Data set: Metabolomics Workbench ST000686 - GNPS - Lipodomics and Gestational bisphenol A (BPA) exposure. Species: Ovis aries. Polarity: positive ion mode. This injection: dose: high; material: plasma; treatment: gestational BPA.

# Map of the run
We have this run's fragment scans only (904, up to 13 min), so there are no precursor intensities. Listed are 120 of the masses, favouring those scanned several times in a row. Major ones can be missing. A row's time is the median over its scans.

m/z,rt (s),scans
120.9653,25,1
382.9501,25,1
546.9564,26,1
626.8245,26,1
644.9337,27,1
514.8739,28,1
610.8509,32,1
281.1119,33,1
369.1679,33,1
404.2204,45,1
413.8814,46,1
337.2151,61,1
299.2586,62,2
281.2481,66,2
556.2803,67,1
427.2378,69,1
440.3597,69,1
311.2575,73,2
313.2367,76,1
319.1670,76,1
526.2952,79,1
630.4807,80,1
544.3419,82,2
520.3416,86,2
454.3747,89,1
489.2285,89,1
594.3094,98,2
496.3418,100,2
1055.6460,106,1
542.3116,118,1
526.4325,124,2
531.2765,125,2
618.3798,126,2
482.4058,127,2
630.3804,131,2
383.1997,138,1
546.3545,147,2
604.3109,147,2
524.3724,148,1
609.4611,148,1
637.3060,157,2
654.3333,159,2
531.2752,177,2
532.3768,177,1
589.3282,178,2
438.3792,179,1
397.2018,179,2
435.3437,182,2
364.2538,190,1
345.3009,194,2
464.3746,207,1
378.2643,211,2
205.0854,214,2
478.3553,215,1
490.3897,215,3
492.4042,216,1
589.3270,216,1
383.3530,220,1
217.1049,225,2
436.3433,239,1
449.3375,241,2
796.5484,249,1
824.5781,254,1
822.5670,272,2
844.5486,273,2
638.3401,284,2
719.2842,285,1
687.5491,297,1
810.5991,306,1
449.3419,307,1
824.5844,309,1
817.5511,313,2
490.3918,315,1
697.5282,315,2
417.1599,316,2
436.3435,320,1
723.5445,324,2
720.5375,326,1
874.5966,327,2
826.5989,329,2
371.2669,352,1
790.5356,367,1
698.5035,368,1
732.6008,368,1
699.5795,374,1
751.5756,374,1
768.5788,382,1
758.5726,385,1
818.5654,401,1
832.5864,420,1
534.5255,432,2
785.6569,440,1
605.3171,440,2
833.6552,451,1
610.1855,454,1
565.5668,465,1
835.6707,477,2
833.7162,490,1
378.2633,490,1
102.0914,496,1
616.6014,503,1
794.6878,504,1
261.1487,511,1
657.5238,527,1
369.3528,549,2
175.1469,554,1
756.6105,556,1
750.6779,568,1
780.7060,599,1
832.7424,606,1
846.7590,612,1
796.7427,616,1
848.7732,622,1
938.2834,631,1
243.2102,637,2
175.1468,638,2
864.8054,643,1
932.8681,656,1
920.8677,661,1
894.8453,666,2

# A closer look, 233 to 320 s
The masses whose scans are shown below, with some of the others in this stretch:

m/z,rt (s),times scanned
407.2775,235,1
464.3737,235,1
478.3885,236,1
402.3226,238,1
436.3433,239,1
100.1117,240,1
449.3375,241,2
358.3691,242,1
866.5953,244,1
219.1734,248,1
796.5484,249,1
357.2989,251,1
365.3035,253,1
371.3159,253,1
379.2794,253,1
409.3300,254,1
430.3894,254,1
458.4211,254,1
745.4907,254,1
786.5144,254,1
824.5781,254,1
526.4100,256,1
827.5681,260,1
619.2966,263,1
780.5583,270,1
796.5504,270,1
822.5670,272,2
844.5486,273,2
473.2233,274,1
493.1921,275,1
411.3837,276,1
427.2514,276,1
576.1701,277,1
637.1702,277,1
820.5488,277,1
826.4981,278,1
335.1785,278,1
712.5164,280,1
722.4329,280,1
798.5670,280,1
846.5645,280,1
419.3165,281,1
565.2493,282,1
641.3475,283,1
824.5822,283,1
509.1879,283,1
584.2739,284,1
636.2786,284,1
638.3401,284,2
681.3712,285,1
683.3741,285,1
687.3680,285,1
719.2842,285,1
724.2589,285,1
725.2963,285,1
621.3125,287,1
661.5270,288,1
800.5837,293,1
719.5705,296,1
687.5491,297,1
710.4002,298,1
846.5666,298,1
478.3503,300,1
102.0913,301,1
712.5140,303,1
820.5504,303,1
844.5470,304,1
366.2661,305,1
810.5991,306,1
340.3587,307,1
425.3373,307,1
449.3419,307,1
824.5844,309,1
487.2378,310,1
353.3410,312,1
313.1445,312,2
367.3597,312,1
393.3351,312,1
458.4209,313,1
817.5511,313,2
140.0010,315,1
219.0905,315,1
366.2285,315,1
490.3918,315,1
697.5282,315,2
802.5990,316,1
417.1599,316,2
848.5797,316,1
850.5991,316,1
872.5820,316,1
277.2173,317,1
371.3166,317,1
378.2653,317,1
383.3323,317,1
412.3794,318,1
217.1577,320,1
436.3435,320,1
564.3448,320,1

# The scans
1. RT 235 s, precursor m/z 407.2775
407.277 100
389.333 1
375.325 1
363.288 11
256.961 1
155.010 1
Ion formula probably C22H40NaO5+.
Peaks: 363.288: C21H40NaO3+; 407.277: precursor

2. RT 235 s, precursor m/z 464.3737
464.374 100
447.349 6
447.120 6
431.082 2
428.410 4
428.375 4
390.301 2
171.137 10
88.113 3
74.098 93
Ion formula probably C28H50NO4+.
Peaks: 74.098: C4H12N+; 171.137: C10H19O2+; 447.349: C28H47O4+; 464.374: precursor

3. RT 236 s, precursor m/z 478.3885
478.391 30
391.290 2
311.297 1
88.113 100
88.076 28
Ion formula probably C29H52NO4+.
Peaks: 88.076: C4H10NO+; 88.113: C5H14N+; 478.391: precursor

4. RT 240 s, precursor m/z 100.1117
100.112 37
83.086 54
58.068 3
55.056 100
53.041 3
Ion formula probably C6H14N+. A better scan would help confirm this. Much of the strong signal is not assigned to this ion.

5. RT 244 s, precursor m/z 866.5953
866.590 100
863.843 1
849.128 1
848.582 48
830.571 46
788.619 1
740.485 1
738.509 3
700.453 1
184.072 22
Tentatively the lipid PC 40:6;O2 (C48H84NO10P, [M+H]+).
Peaks: 184.072: C5H15NO4P+; 830.571: C48H81NO8P+; 848.582: C48H83NO9P+; 866.590: precursor

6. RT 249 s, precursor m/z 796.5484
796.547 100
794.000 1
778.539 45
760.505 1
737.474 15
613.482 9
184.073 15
Ion formula probably C44H79NO9P+.
Peaks: 184.073: C5H15NO4P+; 737.474: C41H70O9P+; 778.539: C44H77NO8P+; 796.547: precursor

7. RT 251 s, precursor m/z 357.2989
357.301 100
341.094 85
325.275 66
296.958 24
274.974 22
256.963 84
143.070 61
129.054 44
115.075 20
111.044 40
Ion formula probably C21H41O4+.
Peaks: 111.044: C6H7O2+; 115.075: C6H11O2+; 129.054: C6H9O3+; 143.070: C7H11O3+; 325.275: C20H37O3+; 357.301: precursor

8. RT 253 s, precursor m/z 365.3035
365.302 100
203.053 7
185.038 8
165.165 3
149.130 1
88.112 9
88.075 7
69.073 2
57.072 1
Low-mass fragments fit 165.165 C12H21+, 88.112 C5H14N+, 88.075 C4H10NO+.

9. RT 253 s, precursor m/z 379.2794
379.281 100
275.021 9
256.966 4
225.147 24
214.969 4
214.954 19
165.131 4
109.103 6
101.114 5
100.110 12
Ion formula probably C21H40NaO4+. Another ion of the same compound would help confirm this.

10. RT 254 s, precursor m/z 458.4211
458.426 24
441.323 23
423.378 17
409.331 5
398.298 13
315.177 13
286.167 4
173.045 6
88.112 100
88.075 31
Tentative formulas, best first: C27H56NO4+, score 0.53. Assuming C27H56NO4+: fragments: 88.112 C5H14N+, 88.075 C4H10NO+.

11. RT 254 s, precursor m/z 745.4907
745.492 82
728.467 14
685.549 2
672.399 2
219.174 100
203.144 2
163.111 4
[M+NH4]+ of C44H61N3O6; best candidate, uncertain: CC(C)(C)c1cc(Cn2c(=O)n(Cc3cc(C(C)(C)C)c(O)c(C(C)(C)C)c3)c(=O)n(Cc3cc(C(C)(C)C)c(O)c(C(C)(C)C)c3)c2=O)ccc1O. Class: Benzene and substituted derivatives.
Ranked candidates for C44H61N3O6 [M+NH4]+: CC(C)(C)c1cc(Cn2c(=O)n(Cc3cc(C(C)(C)C)c(O)c(C(C)(C)C)c3)c(=O)n(Cc3cc(C(C)(C)C)c(O)c(C(C)(C)C)c3)c2=O)ccc1O (67%); other (33%)
Peaks: 163.111: C11H15O+; 219.174: C15H23O+; 728.467: C44H62N3O6+; 745.492: precursor

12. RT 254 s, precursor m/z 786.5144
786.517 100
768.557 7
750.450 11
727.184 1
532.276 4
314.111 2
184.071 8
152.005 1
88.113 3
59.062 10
Low-mass fragments fit 88.113 C5H14N+, 59.062 C2H7N2+.

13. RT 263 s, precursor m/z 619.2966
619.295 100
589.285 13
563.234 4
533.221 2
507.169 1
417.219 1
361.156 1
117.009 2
Losses from the precursor: CH2O to 589.285, C4H8 to 563.234.

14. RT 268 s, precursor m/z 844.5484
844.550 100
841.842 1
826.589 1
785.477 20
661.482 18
Likely the lipid PC 38:6;O (C46H80NO9P, [M+Na]+).
Peaks: 785.477: C43H71NaO9P+; 844.550: precursor

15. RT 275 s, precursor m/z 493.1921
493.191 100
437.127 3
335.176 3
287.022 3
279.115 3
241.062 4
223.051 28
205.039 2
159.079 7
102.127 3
C25H35O6P2+; most likely C25H34O6P2 as [M+H]+. No structure assigned.
Ranked candidates for C25H34O6P2 [M+H]+: CC(C)(C)c1ccccc1OP1OCC2(CO1)COP(Oc1ccccc1C(C)(C)C)OC2 (23%); CC(C)(C)c1ccc(OP2OCC3(COP(Oc4ccccc4)OC3)CO2)c(C(C)(C)C)c1 (in silico) (13%); other (64%)
Peaks: 159.079: C11H11O+; 287.022: C11H13O5P2+; 437.127: C21H27O6P2+; 493.191: precursor

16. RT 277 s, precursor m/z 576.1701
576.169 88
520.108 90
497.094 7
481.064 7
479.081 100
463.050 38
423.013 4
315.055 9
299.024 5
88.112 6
Tentative formulas, best first: C20H35NO16P+, score 0.25; C25H31NNaO13+, score 0.20. Losses from the precursor: C4H8 to 520.108. Low-mass fragments fit 88.112 C5H14N+.

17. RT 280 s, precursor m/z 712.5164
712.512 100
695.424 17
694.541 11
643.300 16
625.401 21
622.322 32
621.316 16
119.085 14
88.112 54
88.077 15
Low-mass fragments fit 119.085 C9H11+, 88.112 C5H14N+.

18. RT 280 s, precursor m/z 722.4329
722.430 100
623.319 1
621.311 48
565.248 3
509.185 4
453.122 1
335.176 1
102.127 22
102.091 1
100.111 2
Tentative formulas, best first: C35H64NO14+, score 0.16. Low-mass fragments fit 102.127 C6H16N+.

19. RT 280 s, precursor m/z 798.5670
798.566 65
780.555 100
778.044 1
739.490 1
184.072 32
C44H81NO9P+; most likely C44H80NO9P as [M+H]+. No structure assigned.
Peaks: 184.072: C5H15NO4P+; 780.555: C44H79NO8P+; 798.566: precursor

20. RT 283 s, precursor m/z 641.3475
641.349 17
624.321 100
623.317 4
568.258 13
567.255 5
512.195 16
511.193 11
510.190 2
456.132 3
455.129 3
Tentative formulas, best first: C41H45N4O3+, score 0.14. Losses from the precursor: NH3 to 624.321.

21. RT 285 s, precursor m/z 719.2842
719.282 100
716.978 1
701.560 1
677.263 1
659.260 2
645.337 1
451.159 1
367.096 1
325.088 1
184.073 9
Tentative formulas, best first: C29H53O16P2+, score 0.10. Losses from the precursor: C2H4O2 to 659.260.

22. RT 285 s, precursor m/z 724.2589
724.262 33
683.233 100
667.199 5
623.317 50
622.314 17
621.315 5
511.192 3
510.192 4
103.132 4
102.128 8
Tentative formulas, best first: C36H47KNO10S+, score 0.12. Low-mass fragments fit 102.128 C6H16N+.

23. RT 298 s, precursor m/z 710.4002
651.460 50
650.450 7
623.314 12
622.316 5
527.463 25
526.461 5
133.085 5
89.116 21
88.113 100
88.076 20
Low-mass fragments fit 88.113 C5H14N+, 88.076 C4H10NO+.

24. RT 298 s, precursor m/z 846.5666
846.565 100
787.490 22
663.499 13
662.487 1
C46H82NNaO9P+; most likely C46H82NO9P as [M+Na]+. No structure assigned.
Peaks: 787.490: C43H73NaO9P+; 846.565: precursor

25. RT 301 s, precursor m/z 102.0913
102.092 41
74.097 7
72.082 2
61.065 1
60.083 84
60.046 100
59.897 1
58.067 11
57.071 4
Ion formula probably C5H12NO+.

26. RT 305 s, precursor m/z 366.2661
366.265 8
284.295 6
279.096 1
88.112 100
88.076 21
Ion formula probably C21H36NO4+. A better scan would help confirm this.
Peaks: 88.076: C4H10NO+; 88.112: C5H14N+; 366.265: precursor

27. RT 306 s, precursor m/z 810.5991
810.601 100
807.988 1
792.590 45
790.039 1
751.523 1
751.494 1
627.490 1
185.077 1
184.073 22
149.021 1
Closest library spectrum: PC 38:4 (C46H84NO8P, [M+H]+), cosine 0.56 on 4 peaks; too weak to name it. Losses from the precursor: H2O to 792.590.

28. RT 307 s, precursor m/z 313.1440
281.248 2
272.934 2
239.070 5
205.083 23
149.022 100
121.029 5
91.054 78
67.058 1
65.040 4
Likely Benzyl butyl phthalate, CCCCOC(=O)c1ccccc1C(=O)OCc1ccccc1 or a close isomer (C19H20O4, [M+H]+).
Ranked candidates for C19H20O4 [M+H]+: Benzyl butyl phthalate, CCCCOC(=O)c1ccccc1C(=O)OCc1ccccc1 (45%); other (55%)
Peaks: 91.054: C7H7+; 121.029: C7H5O2+; 149.022: C8H5O3+; 239.070: C15H11O3+

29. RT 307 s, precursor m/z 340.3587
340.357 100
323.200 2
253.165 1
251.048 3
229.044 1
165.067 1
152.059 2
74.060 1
Ion formula probably C22H46NO+. A better scan would help confirm this.

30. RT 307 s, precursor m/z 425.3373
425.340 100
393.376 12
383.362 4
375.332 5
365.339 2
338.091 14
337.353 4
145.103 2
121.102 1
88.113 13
Low-mass fragments fit 121.102 C9H13+, 88.113 C5H14N+.

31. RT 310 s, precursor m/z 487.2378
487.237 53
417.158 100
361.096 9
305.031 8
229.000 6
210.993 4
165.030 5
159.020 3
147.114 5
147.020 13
C24H41O6P2+; most likely C24H40O6P2 as [M+H]+. No structure assigned.
Ranked candidates for C24H40O6P2 [M+H]+: CC(C)(C)COP1OCC2(CO1)COP(Oc1ccc(C(C)(C)C)cc1C(C)(C)C)OC2 (in silico) (20%); other (80%)
Peaks: 147.020: C5H8O3P+; 229.000: C5H11O6P2+; 305.031: C11H15O6P2+; 361.096: C15H23O6P2+; 417.158: C19H31O6P2+; 487.237: precursor

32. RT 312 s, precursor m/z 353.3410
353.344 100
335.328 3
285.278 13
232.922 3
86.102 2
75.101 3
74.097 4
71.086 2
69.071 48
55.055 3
C23H45O2+; most likely C23H44O2 as [M+H]+. No structure assigned. Class: Fatty Acyls.
Ranked candidates for C23H44O2 [M+H]+: 3-methylbut-3-enyl octadecanoate, C=C(C)CCOC(=O)CCCCCCCCCCCCCCCCC (21%); other (79%)
Peaks: 55.055: C4H7+; 69.071: C5H9+; 285.278: C18H37O2+; 335.328: C23H43O+; 353.344: precursor

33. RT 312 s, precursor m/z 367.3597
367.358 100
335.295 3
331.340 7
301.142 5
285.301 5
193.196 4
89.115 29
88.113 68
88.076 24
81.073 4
Low-mass fragments fit 88.113 C5H14N+, 88.076 C4H10NO+.

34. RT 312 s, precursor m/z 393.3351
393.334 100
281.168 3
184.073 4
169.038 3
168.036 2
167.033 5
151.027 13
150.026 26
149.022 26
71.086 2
Low-mass fragments fit 71.086 C5H11+.

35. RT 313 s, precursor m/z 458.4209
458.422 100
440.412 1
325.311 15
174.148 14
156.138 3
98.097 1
C27H56NO4+; most likely C27H55NO4 as [M+H]+. No structure assigned. A better scan would help confirm this.
Peaks: 98.097: C6H12N+; 156.138: C9H18NO+; 174.148: C9H20NO2+; 325.311: C21H41O2+; 440.412: C27H54NO3+; 458.422: precursor

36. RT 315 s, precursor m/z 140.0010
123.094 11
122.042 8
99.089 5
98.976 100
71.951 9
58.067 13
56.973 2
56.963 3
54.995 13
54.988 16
Likely inorganic or metal-containing ion.

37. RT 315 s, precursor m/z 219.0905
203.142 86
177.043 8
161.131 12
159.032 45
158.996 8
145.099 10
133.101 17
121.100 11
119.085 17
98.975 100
Likely metal adduct ion. A better scan would help confirm this.

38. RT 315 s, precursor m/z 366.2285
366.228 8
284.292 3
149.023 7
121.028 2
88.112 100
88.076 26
Tentative formulas, best first: C20H32NO5+, score 0.62. Assuming C20H32NO5+: assigned ions: 149.023 C8H5O3+, 88.112 C5H14N+, 88.076 C4H10NO+.

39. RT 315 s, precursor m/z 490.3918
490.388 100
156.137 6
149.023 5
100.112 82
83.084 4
Ion formula probably C30H52NO4+.
Peaks: 83.084: C6H11+; 100.112: C6H14N+; 149.023: C8H5O3+; 156.137: C9H18NO+; 490.388: precursor

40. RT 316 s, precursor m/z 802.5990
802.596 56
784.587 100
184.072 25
Tentatively the lipid PC 36:2;O (C44H84NO9P, [M+H]+).
Peaks: 184.072: C5H15NO4P+; 784.587: C44H83NO8P+; 802.596: precursor

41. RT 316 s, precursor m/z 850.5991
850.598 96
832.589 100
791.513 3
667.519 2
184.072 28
Likely the lipid PC 40:6;O (C48H84NO9P, [M+H]+).
Peaks: 184.072: C5H15NO4P+; 832.589: C48H83NO8P+; 850.598: precursor

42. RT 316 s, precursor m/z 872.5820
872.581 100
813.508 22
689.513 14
Comes out with scan 41, and together they fit one molecule, C48H84NO9P, as [M+H]+ there and [M+Na]+ here. Likely the lipid PC 40:6;O (C48H84NO9P, [M+Na]+).
Peaks: 813.508: C45H75NaO9P+; 872.581: precursor

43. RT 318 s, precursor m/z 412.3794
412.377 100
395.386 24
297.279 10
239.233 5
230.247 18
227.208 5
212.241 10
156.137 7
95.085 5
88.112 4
Low-mass fragments fit 95.085 C7H11+, 88.112 C5H14N+.

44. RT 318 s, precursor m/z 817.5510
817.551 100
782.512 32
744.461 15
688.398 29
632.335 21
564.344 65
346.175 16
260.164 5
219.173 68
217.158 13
C48H73N4O7+; most likely C48H69N3O7 as [M+NH4]+. No structure assigned.
Ranked candidates for C48H69N3O7 [M+NH4]+: CC(C)(C)c1cc(Cn2c(=O)n(Cc3cc(C(C)(C)C)c(O)c(C(C)(C)C)c3)c(=O)n(C(O)c3cc(C(C)(C)C)c(O)c(C(C)(C)C)c3)c2=O)cc(C(C)(C)C)c1O (in silico) (12%); CC(C)(C)c1cc(Cn2c(=O)n(Cc3cc(C(C)(C)C)c(O)c(C(C)(C)C)c3)c(=O)n(Cc3cc(C(C)(C)C)c(O)c(C(C)(C)CO)c3)c2=O)cc(C(C)(C)C)c1O (in silico) (4%); other (84%)
Peaks: 217.158: C15H21O+; 219.173: C15H23O+; 260.164: C16H22NO2+; 346.175: C18H24N3O4+; 564.344: C33H46N3O5+; 632.335: C36H46N3O7+; 688.398: C40H54N3O7+; 744.461: C44H62N3O7+; 782.512: C48H68N3O6+; 817.551: precursor

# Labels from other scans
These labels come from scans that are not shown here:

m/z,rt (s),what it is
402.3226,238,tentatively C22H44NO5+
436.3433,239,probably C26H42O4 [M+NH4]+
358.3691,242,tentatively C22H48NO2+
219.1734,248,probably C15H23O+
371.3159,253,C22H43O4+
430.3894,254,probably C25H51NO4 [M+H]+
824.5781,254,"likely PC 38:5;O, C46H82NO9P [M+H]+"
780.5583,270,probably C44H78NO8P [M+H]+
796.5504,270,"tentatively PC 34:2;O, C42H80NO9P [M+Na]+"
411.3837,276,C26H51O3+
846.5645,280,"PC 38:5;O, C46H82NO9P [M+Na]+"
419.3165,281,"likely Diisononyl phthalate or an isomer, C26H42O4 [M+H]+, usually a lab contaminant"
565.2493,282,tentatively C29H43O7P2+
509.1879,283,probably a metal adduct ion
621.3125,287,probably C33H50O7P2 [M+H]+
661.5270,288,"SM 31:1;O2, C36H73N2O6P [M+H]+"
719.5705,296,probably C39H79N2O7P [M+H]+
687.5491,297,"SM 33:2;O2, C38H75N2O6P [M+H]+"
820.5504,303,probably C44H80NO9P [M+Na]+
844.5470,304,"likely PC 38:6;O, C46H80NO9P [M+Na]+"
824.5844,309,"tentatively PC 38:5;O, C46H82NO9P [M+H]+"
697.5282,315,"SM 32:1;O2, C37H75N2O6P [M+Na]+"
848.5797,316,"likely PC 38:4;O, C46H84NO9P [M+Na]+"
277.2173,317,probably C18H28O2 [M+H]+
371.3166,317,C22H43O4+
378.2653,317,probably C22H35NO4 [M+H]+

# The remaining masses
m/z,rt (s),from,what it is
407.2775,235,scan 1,tentatively C22H40NaO5+
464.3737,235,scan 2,tentatively C28H50NO4+
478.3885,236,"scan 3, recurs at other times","tentatively C29H52NO4+ (perhaps background, or a peak's tail)"
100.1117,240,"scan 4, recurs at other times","tentatively C6H14N+ (the spectrum may be mixed) (perhaps background, or a peak's tail)"
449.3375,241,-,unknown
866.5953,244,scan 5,"tentatively PC 40:6;O2, C48H84NO10P [M+H]+"
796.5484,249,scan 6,tentatively C44H79NO9P+
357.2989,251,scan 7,tentatively C21H41O4+
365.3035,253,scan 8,unknown
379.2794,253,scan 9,tentatively C21H40NaO4+
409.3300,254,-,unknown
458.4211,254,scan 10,unknown
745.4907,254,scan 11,"tentatively CC(C)(C)c1cc(Cn2c(=O)n(Cc3cc(C(C)(C)C)c(O)c(C(C)(C)C)c3)c(=O)n(Cc3cc(C(C)(C)C)c(O)c(C(C)(C)C)c3)c2=O)ccc1O, C44H61N3O6 [M+NH4]+, usually a lab contaminant"
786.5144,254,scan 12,unknown
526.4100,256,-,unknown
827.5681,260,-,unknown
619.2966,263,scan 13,unknown
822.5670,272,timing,probably [M+H]+ of the molecule that gives 844.5486 (likely PC 38:6;O)
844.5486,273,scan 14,"likely PC 38:6;O, C46H80NO9P [M+Na]+"
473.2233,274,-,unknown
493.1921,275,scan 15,probably C25H34O6P2 [M+H]+
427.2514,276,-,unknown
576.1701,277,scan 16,unknown
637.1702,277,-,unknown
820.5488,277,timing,probably [M+Na]+ of the molecule that gives 798.5670 (C44H80NO9P)
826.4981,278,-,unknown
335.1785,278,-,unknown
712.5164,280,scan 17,unknown
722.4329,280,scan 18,unknown
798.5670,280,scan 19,probably C44H80NO9P [M+H]+
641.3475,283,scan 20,unknown
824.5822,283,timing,probably [M+H]+ of the molecule that gives 846.5645 (PC 38:5;O)
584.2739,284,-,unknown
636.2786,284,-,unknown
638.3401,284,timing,probably [M+NH4]+ of the molecule that gives 621.3125 (C33H50O7P2)
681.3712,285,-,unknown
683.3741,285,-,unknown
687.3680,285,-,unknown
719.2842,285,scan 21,unknown
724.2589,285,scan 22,unknown
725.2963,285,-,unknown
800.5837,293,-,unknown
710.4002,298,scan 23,unknown
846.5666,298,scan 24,probably C46H82NO9P [M+Na]+
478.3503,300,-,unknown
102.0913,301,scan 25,tentatively C5H12NO+
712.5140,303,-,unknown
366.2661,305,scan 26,tentatively C21H36NO4+
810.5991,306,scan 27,unknown
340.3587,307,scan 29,tentatively C22H46NO+
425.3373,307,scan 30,unknown
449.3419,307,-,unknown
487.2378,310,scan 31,probably C24H40O6P2 [M+H]+
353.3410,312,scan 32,probably C23H44O2 [M+H]+
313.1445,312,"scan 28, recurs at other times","likely Benzyl butyl phthalate or an isomer, C19H20O4 [M+H]+, usually a lab contaminant (perhaps background, or a peak's tail)"
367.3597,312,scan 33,unknown
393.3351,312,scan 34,unknown
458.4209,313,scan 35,probably C27H55NO4 [M+H]+
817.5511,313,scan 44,probably C48H69N3O7 [M+NH4]+
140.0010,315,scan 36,probably an inorganic or metal-containing ion
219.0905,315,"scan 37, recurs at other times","probably a metal adduct ion (perhaps background, or a peak's tail)"
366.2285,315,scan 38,unknown
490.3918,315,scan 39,tentatively C30H52NO4+
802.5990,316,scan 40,"tentatively PC 36:2;O, C44H84NO9P [M+H]+"
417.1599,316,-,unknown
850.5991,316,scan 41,"likely PC 40:6;O, C48H84NO9P [M+H]+"
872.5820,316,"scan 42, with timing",probably [M+Na]+ of the molecule that gives 850.5991 (likely PC 40:6;O)
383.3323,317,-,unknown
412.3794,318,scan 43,unknown
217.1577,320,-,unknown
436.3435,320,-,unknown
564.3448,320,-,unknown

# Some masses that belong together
- At 273 s, 2 masses probably come from one molecule, likely PC 38:6;O (C46H80NO9P): 844.5486 [M+Na]+ and 822.5670 [M+H]+.
- At 280 s, 2 masses probably come from one molecule, C44H80NO9P: 798.5670 [M+H]+ and 820.5488 [M+Na]+.
- At 280 s, 2 masses probably come from one molecule, PC 38:5;O (C46H82NO9P): 846.5645 [M+Na]+ and 824.5822 [M+H]+.
- At 287 s, 2 masses probably come from one molecule, C33H50O7P2: 621.3125 [M+H]+ and 638.3401 [M+NH4]+.
- At 316 s, 2 masses probably come from one molecule, likely PC 40:6;O (C48H84NO9P): 850.5991 [M+H]+ and 872.5820 [M+Na]+.